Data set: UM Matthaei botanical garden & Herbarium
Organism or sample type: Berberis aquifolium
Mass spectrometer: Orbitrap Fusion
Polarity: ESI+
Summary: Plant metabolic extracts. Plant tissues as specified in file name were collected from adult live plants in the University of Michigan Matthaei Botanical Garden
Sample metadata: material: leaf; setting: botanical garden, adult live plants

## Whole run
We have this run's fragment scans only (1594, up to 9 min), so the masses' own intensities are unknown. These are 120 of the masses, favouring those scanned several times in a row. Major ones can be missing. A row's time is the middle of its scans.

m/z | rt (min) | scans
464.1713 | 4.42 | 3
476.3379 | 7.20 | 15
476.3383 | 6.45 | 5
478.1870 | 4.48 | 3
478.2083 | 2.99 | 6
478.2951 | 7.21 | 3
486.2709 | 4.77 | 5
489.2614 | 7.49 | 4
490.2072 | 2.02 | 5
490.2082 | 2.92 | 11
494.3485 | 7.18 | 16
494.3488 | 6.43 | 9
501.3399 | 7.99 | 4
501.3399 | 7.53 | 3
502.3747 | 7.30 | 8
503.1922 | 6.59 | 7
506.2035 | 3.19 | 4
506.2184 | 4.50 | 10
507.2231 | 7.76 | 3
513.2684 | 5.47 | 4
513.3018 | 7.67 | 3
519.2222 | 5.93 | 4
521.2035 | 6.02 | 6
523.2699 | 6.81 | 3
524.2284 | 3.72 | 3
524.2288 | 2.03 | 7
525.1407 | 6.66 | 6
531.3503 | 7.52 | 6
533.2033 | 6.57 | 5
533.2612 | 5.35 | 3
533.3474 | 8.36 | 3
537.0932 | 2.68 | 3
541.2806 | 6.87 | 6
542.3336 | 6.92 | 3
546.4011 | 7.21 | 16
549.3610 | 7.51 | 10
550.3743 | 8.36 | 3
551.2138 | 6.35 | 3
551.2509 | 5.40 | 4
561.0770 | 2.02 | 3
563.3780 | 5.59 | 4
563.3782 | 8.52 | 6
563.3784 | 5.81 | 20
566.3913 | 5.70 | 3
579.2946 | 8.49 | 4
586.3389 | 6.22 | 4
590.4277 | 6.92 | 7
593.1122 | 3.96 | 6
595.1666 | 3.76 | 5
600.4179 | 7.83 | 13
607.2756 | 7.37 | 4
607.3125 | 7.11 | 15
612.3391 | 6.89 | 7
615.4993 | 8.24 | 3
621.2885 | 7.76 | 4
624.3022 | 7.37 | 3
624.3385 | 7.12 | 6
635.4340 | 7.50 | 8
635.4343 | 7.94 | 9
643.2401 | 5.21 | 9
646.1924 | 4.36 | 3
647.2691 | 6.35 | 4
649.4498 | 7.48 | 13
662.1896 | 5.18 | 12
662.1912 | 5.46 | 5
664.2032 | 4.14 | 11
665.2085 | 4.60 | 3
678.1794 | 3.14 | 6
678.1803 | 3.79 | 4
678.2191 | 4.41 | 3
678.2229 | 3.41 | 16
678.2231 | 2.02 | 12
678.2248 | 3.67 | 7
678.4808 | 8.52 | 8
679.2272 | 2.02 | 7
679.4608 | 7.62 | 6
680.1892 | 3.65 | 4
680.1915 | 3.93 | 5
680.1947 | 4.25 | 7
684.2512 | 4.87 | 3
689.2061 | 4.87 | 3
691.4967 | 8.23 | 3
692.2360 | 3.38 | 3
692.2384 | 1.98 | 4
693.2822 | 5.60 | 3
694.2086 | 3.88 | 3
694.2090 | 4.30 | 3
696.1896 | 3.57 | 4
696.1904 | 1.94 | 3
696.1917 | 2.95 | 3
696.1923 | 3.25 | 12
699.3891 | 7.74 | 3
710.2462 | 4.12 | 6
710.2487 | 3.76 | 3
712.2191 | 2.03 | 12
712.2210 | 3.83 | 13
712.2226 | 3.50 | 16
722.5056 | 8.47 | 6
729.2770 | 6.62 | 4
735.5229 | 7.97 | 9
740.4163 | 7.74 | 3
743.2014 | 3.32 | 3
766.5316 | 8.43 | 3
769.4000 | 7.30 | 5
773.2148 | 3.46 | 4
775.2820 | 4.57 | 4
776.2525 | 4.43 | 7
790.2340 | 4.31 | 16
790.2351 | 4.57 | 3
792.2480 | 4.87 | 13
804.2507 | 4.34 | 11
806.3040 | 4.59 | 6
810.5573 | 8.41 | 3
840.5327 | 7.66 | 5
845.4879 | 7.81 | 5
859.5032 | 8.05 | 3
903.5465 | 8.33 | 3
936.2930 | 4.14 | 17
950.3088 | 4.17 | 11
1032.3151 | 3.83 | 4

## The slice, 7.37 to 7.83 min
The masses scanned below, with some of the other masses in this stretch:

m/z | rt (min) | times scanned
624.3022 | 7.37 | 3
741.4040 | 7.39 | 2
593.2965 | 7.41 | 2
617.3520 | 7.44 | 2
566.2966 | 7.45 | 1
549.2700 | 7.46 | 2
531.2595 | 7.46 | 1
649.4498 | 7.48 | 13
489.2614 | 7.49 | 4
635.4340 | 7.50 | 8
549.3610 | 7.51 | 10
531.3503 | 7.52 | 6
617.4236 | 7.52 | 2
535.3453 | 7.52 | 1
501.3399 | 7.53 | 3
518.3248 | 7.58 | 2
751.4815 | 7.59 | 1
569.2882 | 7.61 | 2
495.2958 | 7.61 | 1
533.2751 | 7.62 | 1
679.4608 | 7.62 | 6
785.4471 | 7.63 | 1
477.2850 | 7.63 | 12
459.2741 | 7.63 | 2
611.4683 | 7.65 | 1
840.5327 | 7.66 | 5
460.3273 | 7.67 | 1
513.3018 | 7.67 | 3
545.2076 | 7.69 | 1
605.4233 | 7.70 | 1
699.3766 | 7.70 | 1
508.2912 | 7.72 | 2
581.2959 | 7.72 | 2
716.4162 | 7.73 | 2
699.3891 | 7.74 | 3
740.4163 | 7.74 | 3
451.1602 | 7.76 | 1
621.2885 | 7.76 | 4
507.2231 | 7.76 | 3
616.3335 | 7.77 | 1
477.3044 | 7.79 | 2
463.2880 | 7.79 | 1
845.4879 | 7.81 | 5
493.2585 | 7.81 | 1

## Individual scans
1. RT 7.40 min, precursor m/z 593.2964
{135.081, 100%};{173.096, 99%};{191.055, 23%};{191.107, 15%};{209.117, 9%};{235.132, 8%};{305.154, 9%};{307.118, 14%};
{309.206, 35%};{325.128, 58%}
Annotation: Candidate ion formulas, none certain: C31H45O11+ 0.75. Top candidate: [M+H]+ of C31H44O11. Under C31H45O11+: peaks explained: 325.128 C16H21O7+, 309.206 C18H29O4+, 307.118 C16H19O6+, 305.154 C21H21O2+, 209.117 C12H17O3+, 191.107 C12H15O2+, 191.055 C7H11O6+, 173.096 C12H13O+, 135.081 C9H11O+.

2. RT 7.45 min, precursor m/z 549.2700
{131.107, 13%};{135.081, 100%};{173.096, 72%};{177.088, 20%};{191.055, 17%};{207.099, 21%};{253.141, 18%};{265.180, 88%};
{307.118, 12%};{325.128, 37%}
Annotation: Tentative composition C29H41O10+. (p = 0.51).
Peak formulas, by exact mass: 131.107 C7H15O2+; 135.081 C9H11O+; 173.096 C12H13O+; 191.055 C7H11O6+; 265.180 C16H25O3+; 307.118 C16H19O6+; 325.128 C16H21O7+

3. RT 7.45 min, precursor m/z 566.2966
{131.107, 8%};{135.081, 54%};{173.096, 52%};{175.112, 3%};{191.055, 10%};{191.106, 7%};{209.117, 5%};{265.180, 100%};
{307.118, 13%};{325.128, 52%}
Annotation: Likely formula C29H40O10 ([M+NH4]+, ion C29H44NO10+). (p = 0.99). Likely class: Benzene and substituted derivatives.
Peak formulas, by exact mass: 131.107 C7H15O2+; 135.081 C9H11O+; 173.096 C12H13O+; 191.055 C7H11O6+; 191.106 C12H15O2+; 209.117 C12H17O3+; 265.180 C16H25O3+; 307.118 C16H19O6+; 325.128 C16H21O7+

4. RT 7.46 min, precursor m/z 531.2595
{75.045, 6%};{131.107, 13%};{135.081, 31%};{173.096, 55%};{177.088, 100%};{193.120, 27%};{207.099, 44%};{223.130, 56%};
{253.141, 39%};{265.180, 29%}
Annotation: By mass alone: 135.081 C9H11O+, 131.107 C7H15O2+, 75.045 C3H7O2+.

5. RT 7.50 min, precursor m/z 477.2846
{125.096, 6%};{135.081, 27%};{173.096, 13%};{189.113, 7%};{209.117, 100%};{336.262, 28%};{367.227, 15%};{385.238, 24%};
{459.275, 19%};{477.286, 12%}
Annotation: Ion formula C27H41O7+; adduct and structure open. (p = 0.93). Likely class: Benzene and substituted derivatives.
Peak formulas, by exact mass: 125.096 C8H13O+; 135.081 C9H11O+; 173.096 C12H13O+; 189.113 C9H17O4+; 209.117 C12H17O3+; 367.227 C24H31O3+; 385.238 C24H33O4+; 459.275 C27H39O6+; 477.286 precursor

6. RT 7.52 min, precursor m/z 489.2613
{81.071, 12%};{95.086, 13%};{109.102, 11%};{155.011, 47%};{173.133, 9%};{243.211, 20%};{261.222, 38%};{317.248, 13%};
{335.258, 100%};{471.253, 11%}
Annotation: Tentative composition C24H42O8P+. (p = 0.79). Likely class: Glycerophospholipids.
Peak formulas, by exact mass: 81.071 C6H9+; 95.086 C7H11+; 109.102 C8H13+; 155.011 C3H8O5P+; 173.133 C13H17+; 243.211 C18H27+; 261.222 C18H29O+; 317.248 C21H33O2+; 335.258 C21H35O3+; 471.253 C24H40O7P+

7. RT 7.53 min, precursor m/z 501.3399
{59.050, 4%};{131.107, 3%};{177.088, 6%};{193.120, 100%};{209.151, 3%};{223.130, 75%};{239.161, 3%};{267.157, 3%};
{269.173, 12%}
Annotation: Candidate ion formulas, none certain: C25H50NaO8+ 0.23.

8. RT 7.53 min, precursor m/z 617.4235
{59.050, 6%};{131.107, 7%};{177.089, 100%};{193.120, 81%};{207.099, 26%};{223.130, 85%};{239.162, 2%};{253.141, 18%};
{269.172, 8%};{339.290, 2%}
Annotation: By mass alone: 131.107 C7H15O2+, 59.050 C3H7O+.

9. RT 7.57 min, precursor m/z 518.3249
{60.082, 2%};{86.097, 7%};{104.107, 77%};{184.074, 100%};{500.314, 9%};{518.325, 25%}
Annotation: LPC 18:3, C26H48NO7P, [M+H]+; lysophosphatidylcholine by its class-specific fragments. The chain is known only by its carbons and double bonds.
Peak formulas, by exact mass: 86.097 C5H12N+; 104.107 C5H14NO+; 184.074 C5H15NO4P+; 500.314 C26H47NO6P+; 518.325 precursor

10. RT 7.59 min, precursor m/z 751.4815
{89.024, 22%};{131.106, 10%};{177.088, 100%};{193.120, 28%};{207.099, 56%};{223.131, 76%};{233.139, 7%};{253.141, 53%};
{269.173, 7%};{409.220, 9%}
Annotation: By mass alone: 89.024 C3H5O3+.

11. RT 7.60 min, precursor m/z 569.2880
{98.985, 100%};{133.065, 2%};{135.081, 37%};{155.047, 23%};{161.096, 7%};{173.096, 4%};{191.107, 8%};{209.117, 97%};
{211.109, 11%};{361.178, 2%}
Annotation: By mass alone: 135.081 C9H11O+. Candidate ion formulas, none certain: C34H42NaO6+ 0.18.

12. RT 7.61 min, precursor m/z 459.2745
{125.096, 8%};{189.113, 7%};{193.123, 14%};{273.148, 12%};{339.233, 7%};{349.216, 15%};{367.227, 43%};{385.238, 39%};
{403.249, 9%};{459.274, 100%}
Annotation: Ion formula C27H39O6+; adduct and structure open. (p = 0.96).
Peak formulas, by exact mass: 125.096 C8H13O+; 189.113 C9H17O4+; 193.123 C12H17O2+; 273.148 C17H21O3+; 339.233 C23H31O2+; 349.216 C24H29O2+; 367.227 C24H31O3+; 385.238 C24H33O4+; 403.249 C24H35O5+; 459.274 precursor

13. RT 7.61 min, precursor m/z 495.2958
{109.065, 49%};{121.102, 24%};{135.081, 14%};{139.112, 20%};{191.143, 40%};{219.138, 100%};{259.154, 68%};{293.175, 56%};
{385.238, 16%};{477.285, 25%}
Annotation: Ion formula C27H43O8+; adduct and structure open. (p = 0.97).
Peak formulas, by exact mass: 109.065 C7H9O+; 121.102 C9H13+; 135.081 C9H11O+; 139.112 C9H15O+; 191.143 C13H19O+; 219.138 C14H19O2+; 259.154 C13H23O5+; 293.175 C17H25O4+; 385.238 C24H33O4+; 477.285 C27H41O7+

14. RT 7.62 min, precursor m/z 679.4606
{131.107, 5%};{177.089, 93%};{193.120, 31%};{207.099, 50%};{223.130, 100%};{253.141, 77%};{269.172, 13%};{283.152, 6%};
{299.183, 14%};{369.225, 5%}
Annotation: [M+Na]+ of C33H68O12, probably PPG (11), CC(O)COC(C)COC(C)COC(C)COC(C)COC(C)COC(C)COC(C)COC(C)COC(C)COC(C)CO. This ion alone may not settle the call. (p = 0.76).
Peak formulas, by exact mass: 131.107 C7H15O2+; 269.172 C13H26NaO4+; 299.183 C14H28NaO5+

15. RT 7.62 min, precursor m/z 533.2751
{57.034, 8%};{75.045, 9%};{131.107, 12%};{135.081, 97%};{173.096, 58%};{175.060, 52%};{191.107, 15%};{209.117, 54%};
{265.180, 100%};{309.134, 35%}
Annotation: Likely formula C29H40O9 ([M+H]+, ion C29H41O9+). (p = 0.99).
Peak formulas, by exact mass: 57.034 C3H5O+; 75.045 C3H7O2+; 131.107 C7H15O2+; 135.081 C9H11O+; 173.096 C12H13O+; 175.060 C7H11O5+; 191.107 C12H15O2+; 209.117 C12H17O3+; 265.180 C16H25O3+; 309.134 C16H21O6+

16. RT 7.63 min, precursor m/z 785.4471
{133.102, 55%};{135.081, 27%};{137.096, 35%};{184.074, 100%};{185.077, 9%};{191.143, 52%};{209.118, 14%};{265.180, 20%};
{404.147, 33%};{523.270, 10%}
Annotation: By mass alone: 137.096 C9H13O+, 135.081 C9H11O+, 133.102 C10H13+.

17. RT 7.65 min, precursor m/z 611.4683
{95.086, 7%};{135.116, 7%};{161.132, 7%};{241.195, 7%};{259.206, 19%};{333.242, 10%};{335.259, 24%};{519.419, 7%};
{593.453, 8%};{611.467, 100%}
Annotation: Ion formula C39H63O5+; adduct and structure open. (p = 0.99).
Peak formulas, by exact mass: 95.086 C7H11+; 135.116 C10H15+; 161.132 C12H17+; 241.195 C18H25+; 259.206 C18H27O+; 333.242 C21H33O3+; 335.259 C21H35O3+; 519.419 C36H55O2+; 611.467 precursor

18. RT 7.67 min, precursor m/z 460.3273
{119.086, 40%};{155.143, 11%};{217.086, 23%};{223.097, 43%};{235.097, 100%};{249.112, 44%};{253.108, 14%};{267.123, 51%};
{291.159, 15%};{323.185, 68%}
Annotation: By mass alone: 119.086 C9H11+. Candidate ion formulas, none certain: C24H46NO7+ 0.23.

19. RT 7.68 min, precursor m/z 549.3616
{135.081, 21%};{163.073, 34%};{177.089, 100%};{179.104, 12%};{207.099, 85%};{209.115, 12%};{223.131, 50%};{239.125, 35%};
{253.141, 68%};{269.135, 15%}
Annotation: By mass alone: 135.081 C9H11O+.

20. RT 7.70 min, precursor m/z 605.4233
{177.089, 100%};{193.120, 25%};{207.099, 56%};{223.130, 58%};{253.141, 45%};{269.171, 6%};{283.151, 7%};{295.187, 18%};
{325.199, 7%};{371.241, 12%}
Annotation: [M+Na]+ of C30H62O10; a weak lead is Polidocanol, CCCCCCCCCCCCOCCOCCOCCOCCOCCOCCOCCOCCOCCO or something close to it. This ion alone may not settle the call. (p = 0.61).
Peak formulas, by exact mass: 371.241 C18H36NaO6+

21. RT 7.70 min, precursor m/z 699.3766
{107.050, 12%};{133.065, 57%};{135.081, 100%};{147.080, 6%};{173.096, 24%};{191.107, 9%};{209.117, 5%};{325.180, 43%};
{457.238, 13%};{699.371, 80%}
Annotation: By mass alone: 135.081 C9H11O+, 107.050 C7H7O+. Candidate ion formulas, none certain: C36H61O9P2+ 0.12.

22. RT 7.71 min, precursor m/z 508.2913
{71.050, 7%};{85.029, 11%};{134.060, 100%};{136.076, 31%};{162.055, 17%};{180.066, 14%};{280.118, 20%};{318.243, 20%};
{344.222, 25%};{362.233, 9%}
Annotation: Likely formula C27H41NO8 ([M+H]+, ion C27H42NO8+). (p = 0.93).
Peak formulas, by exact mass: 71.050 C4H7O+; 85.029 C4H5O2+; 134.060 C8H8NO+; 136.076 C8H10NO+; 162.055 C9H8NO2+; 180.066 C9H10NO3+; 280.118 C14H18NO5+; 318.243 C20H32NO2+; 344.222 C21H30NO3+; 362.233 C21H32NO4+
Chance of each structure for C27H41NO8 [M+H]+: CCCCCCCCCCCC(=O)NC(=Cc1ccc(OC2OC(C)C(O)C(O)C2O)cc1)C(=O)O (in silico) 0.19; something else 0.81

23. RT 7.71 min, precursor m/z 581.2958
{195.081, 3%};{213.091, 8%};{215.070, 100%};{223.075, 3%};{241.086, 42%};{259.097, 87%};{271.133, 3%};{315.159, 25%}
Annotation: Candidate ion formulas, none certain: C30H45O11+ 0.85. Under C30H45O11+: fragment formulas: 315.159 C19H23O4+, 259.097 C15H15O4+, 241.086 C15H13O3+, 215.070 C13H11O3+, 213.091 C14H13O2+.

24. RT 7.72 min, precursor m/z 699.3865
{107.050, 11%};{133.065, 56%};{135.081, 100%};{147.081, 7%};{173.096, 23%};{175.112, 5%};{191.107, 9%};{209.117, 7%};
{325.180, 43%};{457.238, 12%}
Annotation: [M+H]+ of C43H54O8; a weak lead is CCCCOCC(O)COc1ccc(C(C)(C)c2ccc(OCC(O)COc3ccc(C(C)(C)c4ccc(OCC5CO5)cc4)cc3)cc2)cc1 or something close to it. (p = 0.52). Likely class: Benzene and substituted derivatives.
Peak formulas, by exact mass: 107.050 C7H7O+; 133.065 C9H9O+; 135.081 C9H11O+; 147.081 C10H11O+; 173.096 C12H13O+; 175.112 C12H15O+; 191.107 C12H15O2+; 209.117 C12H17O3+; 325.180 C21H25O3+; 457.238 C30H33O4+
Chance of each structure for C43H54O8 [M+H]+: CCCCOCC(O)COc1ccc(C(C)(C)c2ccc(OCC(O)COc3ccc(C(C)(C)c4ccc(OCC5CO5)cc4)cc3)cc2)cc1 0.40; CC(C)COCC(O)COc1ccc(C(C)(C)c2ccc(OCC(O)COc3ccc(C(C)(C)c4ccc(OCC5CO5)cc4)cc3)cc2)cc1 0.12; something else 0.48

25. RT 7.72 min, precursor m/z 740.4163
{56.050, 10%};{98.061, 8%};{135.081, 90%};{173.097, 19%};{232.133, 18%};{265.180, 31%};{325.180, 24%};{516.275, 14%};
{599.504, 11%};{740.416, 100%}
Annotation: Tentative composition C45H58NO8+. (p = 0.59).
Peak formulas, by exact mass: 56.050 C3H6N+; 98.061 C5H8NO+; 135.081 C9H11O+; 173.097 C12H13O+; 232.133 C14H18NO2+; 265.180 C16H25O3+; 325.180 C21H25O3+; 516.275 C32H38NO5+; 740.416 precursor

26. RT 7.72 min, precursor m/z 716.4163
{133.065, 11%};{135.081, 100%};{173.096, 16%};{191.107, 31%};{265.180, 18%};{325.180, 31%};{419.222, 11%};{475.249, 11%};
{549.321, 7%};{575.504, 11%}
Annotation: Elutes with scan 24, and together they fit one molecule, C43H54O8, as [M+H]+ there and [M+NH4]+ here. [M+NH4]+ of C43H54O8; a weak lead is CCCCOCC(O)COc1ccc(C(C)(C)c2ccc(OCC(O)COc3ccc(C(C)(C)c4ccc(OCC5CO5)cc4)cc3)cc2)cc1 or something close to it. (p = 0.51). Likely class: Benzene and substituted derivatives.
Peak formulas, by exact mass: 133.065 C9H9O+; 135.081 C9H11O+; 173.096 C12H13O+; 191.107 C12H15O2+; 265.180 C16H25O3+; 325.180 C21H25O3+; 419.222 C27H31O4+; 475.249 C30H35O5+; 549.321 C34H45O6+
Chance of each structure for C43H54O8 [M+NH4]+: CCCCOCC(O)COc1ccc(C(C)(C)c2ccc(OCC(O)COc3ccc(C(C)(C)c4ccc(OCC5CO5)cc4)cc3)cc2)cc1 0.37; CC(C)COCC(O)COc1ccc(C(C)(C)c2ccc(OCC(O)COc3ccc(C(C)(C)c4ccc(OCC5CO5)cc4)cc3)cc2)cc1 0.15; something else 0.48

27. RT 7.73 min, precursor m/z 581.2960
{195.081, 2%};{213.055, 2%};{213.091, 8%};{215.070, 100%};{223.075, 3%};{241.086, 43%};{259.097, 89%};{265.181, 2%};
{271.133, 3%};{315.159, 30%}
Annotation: Candidate ion formulas, none certain: C30H45O11+ 0.86. Under C30H45O11+: assigned ions: 315.159 C19H23O4+, 259.097 C15H15O4+, 241.086 C15H13O3+, 215.070 C13H11O3+, 213.091 C14H13O2+.

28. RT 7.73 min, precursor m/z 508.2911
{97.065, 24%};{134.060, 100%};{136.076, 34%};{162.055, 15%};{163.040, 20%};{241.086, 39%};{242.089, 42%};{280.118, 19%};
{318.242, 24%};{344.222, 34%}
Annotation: Tentative composition C27H42NO8+. (p = 0.57).
Peak formulas, by exact mass: 97.065 C6H9O+; 134.060 C8H8NO+; 136.076 C8H10NO+; 162.055 C9H8NO2+; 163.040 C9H7O3+; 241.086 C15H13O3+; 280.118 C14H18NO5+; 318.242 C20H32NO2+; 344.222 C21H30NO3+

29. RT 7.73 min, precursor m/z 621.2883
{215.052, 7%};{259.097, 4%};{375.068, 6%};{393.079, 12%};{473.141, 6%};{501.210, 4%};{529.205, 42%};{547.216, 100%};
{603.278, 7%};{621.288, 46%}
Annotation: Likely formula C30H46O12 ([M+Na]+, ion C30H46NaO12+). (p = 0.85).
Peak formulas, by exact mass: 215.052 C7H12NaO6+; 375.068 C16H16NaO9+; 393.079 C16H18NaO10+; 547.216 C26H36NaO11+; 603.278 C30H44NaO11+; 621.288 precursor

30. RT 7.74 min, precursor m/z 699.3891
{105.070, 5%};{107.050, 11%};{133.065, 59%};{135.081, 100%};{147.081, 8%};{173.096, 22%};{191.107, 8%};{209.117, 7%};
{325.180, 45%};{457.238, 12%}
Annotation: [M+H]+ of C43H54O8; a weak lead is CCCCOCC(O)COc1ccc(C(C)(C)c2ccc(OCC(O)COc3ccc(C(C)(C)c4ccc(OCC5CO5)cc4)cc3)cc2)cc1 or something close to it. (p = 0.52). Likely class: Benzene and substituted derivatives.
Peak formulas, by exact mass: 105.070 C8H9+; 107.050 C7H7O+; 133.065 C9H9O+; 135.081 C9H11O+; 147.081 C10H11O+; 173.096 C12H13O+; 191.107 C12H15O2+; 209.117 C12H17O3+; 325.180 C21H25O3+; 457.238 C30H33O4+
Chance of each structure for C43H54O8 [M+H]+: CCCCOCC(O)COc1ccc(C(C)(C)c2ccc(OCC(O)COc3ccc(C(C)(C)c4ccc(OCC5CO5)cc4)cc3)cc2)cc1 0.40; CC(C)COCC(O)COc1ccc(C(C)(C)c2ccc(OCC(O)COc3ccc(C(C)(C)c4ccc(OCC5CO5)cc4)cc3)cc2)cc1 0.12; something else 0.48

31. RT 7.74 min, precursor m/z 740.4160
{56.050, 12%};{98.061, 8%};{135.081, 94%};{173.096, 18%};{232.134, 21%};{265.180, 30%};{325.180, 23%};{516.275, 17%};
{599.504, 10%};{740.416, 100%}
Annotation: Tentative composition C45H58NO8+. (p = 0.59).
Peak formulas, by exact mass: 56.050 C3H6N+; 98.061 C5H8NO+; 135.081 C9H11O+; 173.096 C12H13O+; 232.134 C14H18NO2+; 265.180 C16H25O3+; 325.180 C21H25O3+; 516.275 C32H38NO5+; 740.416 precursor

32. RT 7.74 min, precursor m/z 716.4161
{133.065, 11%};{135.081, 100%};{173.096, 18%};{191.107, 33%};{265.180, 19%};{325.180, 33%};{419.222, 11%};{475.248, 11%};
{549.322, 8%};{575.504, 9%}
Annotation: Elutes with scan 24, and the two masses fit one molecule, C43H54O8, as [M+H]+ there and [M+NH4]+ here. [M+NH4]+ of C43H54O8; a weak lead is CCCCOCC(O)COc1ccc(C(C)(C)c2ccc(OCC(O)COc3ccc(C(C)(C)c4ccc(OCC5CO5)cc4)cc3)cc2)cc1 or something close to it. (p = 0.51). Likely class: Benzene and substituted derivatives.
Peak formulas, by exact mass: 133.065 C9H9O+; 135.081 C9H11O+; 173.096 C12H13O+; 191.107 C12H15O2+; 265.180 C16H25O3+; 325.180 C21H25O3+; 419.222 C27H31O4+; 475.248 C30H35O5+; 549.322 C34H45O6+
Chance of each structure for C43H54O8 [M+NH4]+: CCCCOCC(O)COc1ccc(C(C)(C)c2ccc(OCC(O)COc3ccc(C(C)(C)c4ccc(OCC5CO5)cc4)cc3)cc2)cc1 0.37; CC(C)COCC(O)COc1ccc(C(C)(C)c2ccc(OCC(O)COc3ccc(C(C)(C)c4ccc(OCC5CO5)cc4)cc3)cc2)cc1 0.15; something else 0.48

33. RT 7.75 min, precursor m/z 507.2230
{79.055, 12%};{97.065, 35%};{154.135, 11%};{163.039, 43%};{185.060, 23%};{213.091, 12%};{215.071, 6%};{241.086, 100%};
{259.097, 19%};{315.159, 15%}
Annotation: Tentative composition C26H35O10+. (p = 0.86).
Peak formulas, by exact mass: 79.055 C6H7+; 97.065 C6H9O+; 163.039 C9H7O3+; 185.060 C12H9O2+; 213.091 C14H13O2+; 215.071 C13H11O3+; 241.086 C15H13O3+; 259.097 C15H15O4+; 315.159 C19H23O4+

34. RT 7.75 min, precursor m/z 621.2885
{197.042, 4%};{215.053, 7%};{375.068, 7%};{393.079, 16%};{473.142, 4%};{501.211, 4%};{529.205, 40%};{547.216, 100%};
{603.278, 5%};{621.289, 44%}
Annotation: Likely formula C30H46O12 ([M+Na]+, ion C30H46NaO12+). (p = 0.85).
Peak formulas, by exact mass: 215.053 C7H12NaO6+; 375.068 C16H16NaO9+; 393.079 C16H18NaO10+; 547.216 C26H36NaO11+; 603.278 C30H44NaO11+; 621.289 precursor

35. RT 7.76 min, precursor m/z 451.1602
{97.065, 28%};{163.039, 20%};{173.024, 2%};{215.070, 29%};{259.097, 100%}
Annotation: Tentative composition C22H27O10+. (p = 0.82).
Peak formulas, by exact mass: 97.065 C6H9O+; 163.039 C9H7O3+; 215.070 C13H11O3+; 259.097 C15H15O4+

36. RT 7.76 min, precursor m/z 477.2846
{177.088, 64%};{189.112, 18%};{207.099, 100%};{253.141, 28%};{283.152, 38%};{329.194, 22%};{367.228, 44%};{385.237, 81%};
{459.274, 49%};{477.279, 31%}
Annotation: Tentative composition C27H41O7+. A better scan would help confirm this. (p = 0.77).
Peak formulas, by exact mass: 189.112 C9H17O4+; 367.228 C24H31O3+; 385.237 C24H33O4+; 459.274 C27H39O6+

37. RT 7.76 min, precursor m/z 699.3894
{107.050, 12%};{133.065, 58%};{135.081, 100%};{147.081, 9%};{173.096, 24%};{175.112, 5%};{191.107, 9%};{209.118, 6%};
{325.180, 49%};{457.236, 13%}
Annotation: [M+H]+ of C43H54O8; a weak lead is CCCCOCC(O)COc1ccc(C(C)(C)c2ccc(OCC(O)COc3ccc(C(C)(C)c4ccc(OCC5CO5)cc4)cc3)cc2)cc1 or something close to it. (p = 0.52). Likely class: Benzene and substituted derivatives.
Peak formulas, by exact mass: 107.050 C7H7O+; 133.065 C9H9O+; 135.081 C9H11O+; 147.081 C10H11O+; 173.096 C12H13O+; 175.112 C12H15O+; 191.107 C12H15O2+; 209.118 C12H17O3+; 325.180 C21H25O3+; 457.236 C30H33O4+
Chance of each structure for C43H54O8 [M+H]+: CCCCOCC(O)COc1ccc(C(C)(C)c2ccc(OCC(O)COc3ccc(C(C)(C)c4ccc(OCC5CO5)cc4)cc3)cc2)cc1 0.40; CC(C)COCC(O)COc1ccc(C(C)(C)c2ccc(OCC(O)COc3ccc(C(C)(C)c4ccc(OCC5CO5)cc4)cc3)cc2)cc1 0.12; something else 0.48

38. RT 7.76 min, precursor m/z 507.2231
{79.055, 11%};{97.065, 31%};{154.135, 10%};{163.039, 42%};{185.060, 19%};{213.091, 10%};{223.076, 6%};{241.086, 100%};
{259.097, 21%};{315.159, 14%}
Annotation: Tentative composition C26H35O10+. (p = 0.86).
Peak formulas, by exact mass: 79.055 C6H7+; 97.065 C6H9O+; 163.039 C9H7O3+; 185.060 C12H9O2+; 213.091 C14H13O2+; 223.076 C15H11O2+; 241.086 C15H13O3+; 259.097 C15H15O4+; 315.159 C19H23O4+

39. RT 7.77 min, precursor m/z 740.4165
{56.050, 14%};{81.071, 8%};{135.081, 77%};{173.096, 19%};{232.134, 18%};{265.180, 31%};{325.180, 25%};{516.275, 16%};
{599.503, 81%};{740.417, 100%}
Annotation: Tentative composition C45H58NO8+. (p = 0.59).
Peak formulas, by exact mass: 56.050 C3H6N+; 81.071 C6H9+; 135.081 C9H11O+; 173.096 C12H13O+; 232.134 C14H18NO2+; 265.180 C16H25O3+; 325.180 C21H25O3+; 516.275 C32H38NO5+; 740.417 precursor

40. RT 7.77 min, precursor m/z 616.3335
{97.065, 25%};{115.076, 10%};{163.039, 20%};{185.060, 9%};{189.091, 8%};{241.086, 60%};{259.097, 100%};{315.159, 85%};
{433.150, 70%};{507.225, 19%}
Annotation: Comes out with scan 29, and the two masses fit one molecule, C30H46O12, as [M+Na]+ there and [M+NH4]+ here. So this ion is probably C30H50NO12+.
Peak formulas, by exact mass: 97.065 C6H9O+; 115.076 C6H11O2+; 163.039 C9H7O3+; 185.060 C12H9O2+; 189.091 C12H13O2+; 241.086 C15H13O3+; 259.097 C15H15O4+; 315.159 C19H23O4+

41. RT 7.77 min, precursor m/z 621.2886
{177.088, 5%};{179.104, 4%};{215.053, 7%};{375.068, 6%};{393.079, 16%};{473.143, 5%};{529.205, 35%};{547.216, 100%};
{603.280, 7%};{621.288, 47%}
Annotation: Likely formula C30H46O12 ([M+Na]+, ion C30H46NaO12+). (p = 0.85).
Peak formulas, by exact mass: 177.088 C9H14NaO2+; 215.053 C7H12NaO6+; 375.068 C16H16NaO9+; 393.079 C16H18NaO10+; 547.216 C26H36NaO11+; 603.280 C30H44NaO11+; 621.288 precursor

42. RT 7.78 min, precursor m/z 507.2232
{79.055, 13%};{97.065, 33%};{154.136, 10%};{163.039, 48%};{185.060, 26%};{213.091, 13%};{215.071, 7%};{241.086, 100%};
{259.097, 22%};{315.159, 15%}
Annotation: Tentative composition C26H35O10+. (p = 0.86).
Peak formulas, by exact mass: 79.055 C6H7+; 97.065 C6H9O+; 163.039 C9H7O3+; 185.060 C12H9O2+; 213.091 C14H13O2+; 215.071 C13H11O3+; 241.086 C15H13O3+; 259.097 C15H15O4+; 315.159 C19H23O4+

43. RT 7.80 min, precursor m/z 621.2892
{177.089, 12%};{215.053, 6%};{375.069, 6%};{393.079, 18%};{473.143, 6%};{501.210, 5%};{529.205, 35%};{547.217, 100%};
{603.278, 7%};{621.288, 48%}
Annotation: Likely formula C30H46O12 ([M+Na]+, ion C30H46NaO12+). (p = 0.85).
Peak formulas, by exact mass: 177.089 C9H14NaO2+; 215.053 C7H12NaO6+; 375.069 C16H16NaO9+; 393.079 C16H18NaO10+; 547.217 C26H36NaO11+; 603.278 C30H44NaO11+; 621.288 precursor

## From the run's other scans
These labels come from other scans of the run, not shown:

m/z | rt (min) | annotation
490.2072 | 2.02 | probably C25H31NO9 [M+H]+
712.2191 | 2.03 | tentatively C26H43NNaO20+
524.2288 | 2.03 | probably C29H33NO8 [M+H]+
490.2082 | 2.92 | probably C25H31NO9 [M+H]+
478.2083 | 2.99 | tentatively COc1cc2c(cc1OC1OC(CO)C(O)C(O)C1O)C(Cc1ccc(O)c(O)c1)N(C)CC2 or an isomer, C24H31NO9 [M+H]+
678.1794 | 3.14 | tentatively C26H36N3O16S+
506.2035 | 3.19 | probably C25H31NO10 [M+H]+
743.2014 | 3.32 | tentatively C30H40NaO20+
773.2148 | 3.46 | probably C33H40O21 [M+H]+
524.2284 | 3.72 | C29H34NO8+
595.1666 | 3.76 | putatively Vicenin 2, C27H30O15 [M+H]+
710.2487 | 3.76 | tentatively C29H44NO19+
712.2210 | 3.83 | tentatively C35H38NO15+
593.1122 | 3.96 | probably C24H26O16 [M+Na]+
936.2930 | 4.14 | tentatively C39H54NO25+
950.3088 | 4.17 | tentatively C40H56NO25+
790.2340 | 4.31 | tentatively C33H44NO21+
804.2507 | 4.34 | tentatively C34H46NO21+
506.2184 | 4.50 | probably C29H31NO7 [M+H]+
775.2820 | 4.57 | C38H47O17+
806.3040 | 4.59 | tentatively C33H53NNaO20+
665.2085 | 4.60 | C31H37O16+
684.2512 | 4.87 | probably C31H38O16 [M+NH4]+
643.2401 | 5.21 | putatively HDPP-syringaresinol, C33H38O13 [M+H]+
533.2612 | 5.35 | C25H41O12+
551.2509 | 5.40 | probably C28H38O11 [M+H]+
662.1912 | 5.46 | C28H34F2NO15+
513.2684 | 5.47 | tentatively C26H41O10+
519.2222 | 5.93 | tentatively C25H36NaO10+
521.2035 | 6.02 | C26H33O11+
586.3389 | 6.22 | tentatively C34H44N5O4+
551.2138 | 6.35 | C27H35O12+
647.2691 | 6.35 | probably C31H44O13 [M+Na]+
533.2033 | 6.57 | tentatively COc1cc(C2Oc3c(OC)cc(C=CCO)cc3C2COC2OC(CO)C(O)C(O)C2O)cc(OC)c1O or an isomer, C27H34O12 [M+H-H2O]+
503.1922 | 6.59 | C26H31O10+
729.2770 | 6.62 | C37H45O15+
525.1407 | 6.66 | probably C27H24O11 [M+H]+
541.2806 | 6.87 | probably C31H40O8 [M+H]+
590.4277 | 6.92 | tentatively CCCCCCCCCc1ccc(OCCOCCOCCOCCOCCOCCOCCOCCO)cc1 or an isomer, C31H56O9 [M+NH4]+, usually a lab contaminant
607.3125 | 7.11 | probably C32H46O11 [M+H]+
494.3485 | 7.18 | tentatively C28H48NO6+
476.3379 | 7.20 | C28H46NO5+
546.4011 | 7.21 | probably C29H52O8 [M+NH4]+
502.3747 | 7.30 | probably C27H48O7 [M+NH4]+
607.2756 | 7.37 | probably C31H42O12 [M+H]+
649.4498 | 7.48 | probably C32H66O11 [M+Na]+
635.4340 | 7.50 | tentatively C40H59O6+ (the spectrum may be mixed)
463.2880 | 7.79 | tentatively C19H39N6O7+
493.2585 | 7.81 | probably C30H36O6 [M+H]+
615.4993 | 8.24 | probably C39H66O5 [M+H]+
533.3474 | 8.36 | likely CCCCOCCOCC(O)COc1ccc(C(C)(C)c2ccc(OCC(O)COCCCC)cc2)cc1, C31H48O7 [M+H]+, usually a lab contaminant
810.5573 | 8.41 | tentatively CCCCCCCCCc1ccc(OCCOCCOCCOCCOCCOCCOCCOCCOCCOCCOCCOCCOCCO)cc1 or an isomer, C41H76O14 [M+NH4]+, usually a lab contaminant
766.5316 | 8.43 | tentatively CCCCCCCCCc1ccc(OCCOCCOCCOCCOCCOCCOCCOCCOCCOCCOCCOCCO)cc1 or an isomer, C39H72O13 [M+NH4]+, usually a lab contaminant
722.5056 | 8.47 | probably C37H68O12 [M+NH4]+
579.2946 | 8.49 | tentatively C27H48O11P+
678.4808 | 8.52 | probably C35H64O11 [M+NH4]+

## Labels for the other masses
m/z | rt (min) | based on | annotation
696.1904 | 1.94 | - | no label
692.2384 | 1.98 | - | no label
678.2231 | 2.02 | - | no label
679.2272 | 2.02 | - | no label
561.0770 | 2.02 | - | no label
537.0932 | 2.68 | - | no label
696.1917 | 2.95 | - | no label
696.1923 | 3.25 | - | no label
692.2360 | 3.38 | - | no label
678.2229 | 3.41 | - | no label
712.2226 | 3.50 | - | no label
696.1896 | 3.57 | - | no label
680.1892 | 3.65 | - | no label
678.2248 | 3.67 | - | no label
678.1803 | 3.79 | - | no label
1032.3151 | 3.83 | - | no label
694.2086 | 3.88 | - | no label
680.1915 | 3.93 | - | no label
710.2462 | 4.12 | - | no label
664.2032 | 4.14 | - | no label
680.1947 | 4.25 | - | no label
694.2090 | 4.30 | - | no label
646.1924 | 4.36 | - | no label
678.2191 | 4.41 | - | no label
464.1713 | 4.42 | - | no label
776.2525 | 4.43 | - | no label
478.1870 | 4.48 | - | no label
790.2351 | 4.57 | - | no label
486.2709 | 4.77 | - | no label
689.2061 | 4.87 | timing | probably [M+Na]+ of the molecule that gives 684.2512 (C31H38O16)
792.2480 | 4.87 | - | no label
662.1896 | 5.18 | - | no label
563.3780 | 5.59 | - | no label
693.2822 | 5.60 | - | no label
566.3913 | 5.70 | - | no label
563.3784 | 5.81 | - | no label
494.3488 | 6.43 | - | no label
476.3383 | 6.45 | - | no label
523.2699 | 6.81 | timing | probably [M+H-H2O]+ of the molecule that gives 541.2806 (C31H40O8)
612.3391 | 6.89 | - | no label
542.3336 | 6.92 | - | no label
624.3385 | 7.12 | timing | probably [M+NH4]+ of the molecule that gives 607.3125 (C32H46O11)
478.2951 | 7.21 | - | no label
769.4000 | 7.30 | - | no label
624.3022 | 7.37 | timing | probably [M+NH4]+ of the molecule that gives 607.2756 (C31H42O12)
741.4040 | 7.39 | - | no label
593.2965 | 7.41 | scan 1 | no label
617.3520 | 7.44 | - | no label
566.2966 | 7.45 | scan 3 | probably C29H40O10 [M+NH4]+
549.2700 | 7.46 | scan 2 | tentatively C29H41O10+
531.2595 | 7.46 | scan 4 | no label
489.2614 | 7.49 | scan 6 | tentatively C24H42O8P+
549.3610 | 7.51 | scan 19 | no label
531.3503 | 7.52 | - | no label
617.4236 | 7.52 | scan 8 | no label
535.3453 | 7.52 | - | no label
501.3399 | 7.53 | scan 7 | no label
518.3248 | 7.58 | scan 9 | LPC 18:3, C26H48NO7P [M+H]+
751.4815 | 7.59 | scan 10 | no label
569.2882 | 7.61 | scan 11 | no label
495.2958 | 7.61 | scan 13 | C27H43O8+
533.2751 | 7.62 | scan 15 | probably C29H40O9 [M+H]+
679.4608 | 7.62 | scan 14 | likely PPG (11), C33H68O12 [M+Na]+, usually a lab contaminant
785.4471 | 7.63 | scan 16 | no label
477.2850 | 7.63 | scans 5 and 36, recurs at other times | C27H41O7+ (perhaps background, or a peak's tail)
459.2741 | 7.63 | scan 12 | C27H39O6+
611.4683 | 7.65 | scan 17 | C39H63O5+
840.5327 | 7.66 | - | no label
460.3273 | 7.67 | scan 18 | no label
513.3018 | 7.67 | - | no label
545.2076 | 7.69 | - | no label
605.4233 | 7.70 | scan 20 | tentatively Polidocanol or an isomer, C30H62O10 [M+Na]+, usually a lab contaminant
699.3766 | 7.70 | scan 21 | no label
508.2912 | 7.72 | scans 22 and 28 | probably C27H41NO8 [M+H]+
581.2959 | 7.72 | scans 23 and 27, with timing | probably [M+H-H2O]+ of the molecule that gives 616.3335 (C30H46O12)
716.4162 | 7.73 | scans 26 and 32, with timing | probably [M+NH4]+ of the molecule that gives 699.3891 (C43H54O8)
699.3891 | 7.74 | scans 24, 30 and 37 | tentatively CCCCOCC(O)COc1ccc(C(C)(C)c2ccc(OCC(O)COc3ccc(C(C)(C)c4ccc(OCC5CO5)cc4)cc3)cc2)cc1 or an isomer, C43H54O8 [M+H]+
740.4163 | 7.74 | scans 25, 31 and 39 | tentatively C45H58NO8+
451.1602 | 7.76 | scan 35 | tentatively C22H27O10+
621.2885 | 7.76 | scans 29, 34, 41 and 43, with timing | probably [M+Na]+ of the molecule that gives 616.3335 (C30H46O12)
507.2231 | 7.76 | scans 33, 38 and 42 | tentatively C26H35O10+
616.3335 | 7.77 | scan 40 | probably C30H46O12 [M+NH4]+
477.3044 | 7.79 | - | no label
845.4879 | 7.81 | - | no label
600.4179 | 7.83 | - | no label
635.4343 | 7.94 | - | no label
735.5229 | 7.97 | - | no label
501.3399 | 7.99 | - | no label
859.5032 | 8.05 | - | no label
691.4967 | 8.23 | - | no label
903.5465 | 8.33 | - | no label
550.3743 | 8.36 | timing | probably [M+NH4]+ of the molecule that gives 533.3474 (C31H48O7), usually a lab contaminant
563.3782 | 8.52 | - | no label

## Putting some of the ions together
- At 4.87 min, 2 masses probably come from one molecule, C31H38O16: 684.2512 [M+NH4]+ and 689.2061 [M+Na]+.
- At 6.87 min, 2 masses probably come from one molecule, C31H40O8: 541.2806 [M+H]+ and 523.2699 [M+H-H2O]+.
- At 7.11 min, 2 masses probably come from one molecule, C32H46O11: 607.3125 [M+H]+ and 624.3385 [M+NH4]+.
- At 7.37 min, 2 masses probably come from one molecule, C31H42O12: 607.2756 [M+H]+ and 624.3022 [M+NH4]+.
- At 7.74 min, 2 masses probably come from one molecule, tentatively CCCCOCC(O)COc1ccc(C(C)(C)c2ccc(OCC(O)COc3ccc(C(C)(C)c4ccc(OCC5CO5)cc4)cc3)cc2)cc1 or an isomer (C43H54O8): 699.3891 [M+H]+ and 716.4162 [M+NH4]+.
- At 7.77 min, 3 masses probably come from one molecule, C30H46O12: 616.3335 [M+NH4]+, 621.2885 [M+Na]+ and 581.2959 [M+H-H2O]+.
- At 8.36 min, 2 masses probably come from one molecule, likely CCCCOCCOCC(O)COc1ccc(C(C)(C)c2ccc(OCC(O)COCCCC)cc2)cc1 (C31H48O7), usually a lab contaminant: 533.3474 [M+H]+ and 550.3743 [M+NH4]+.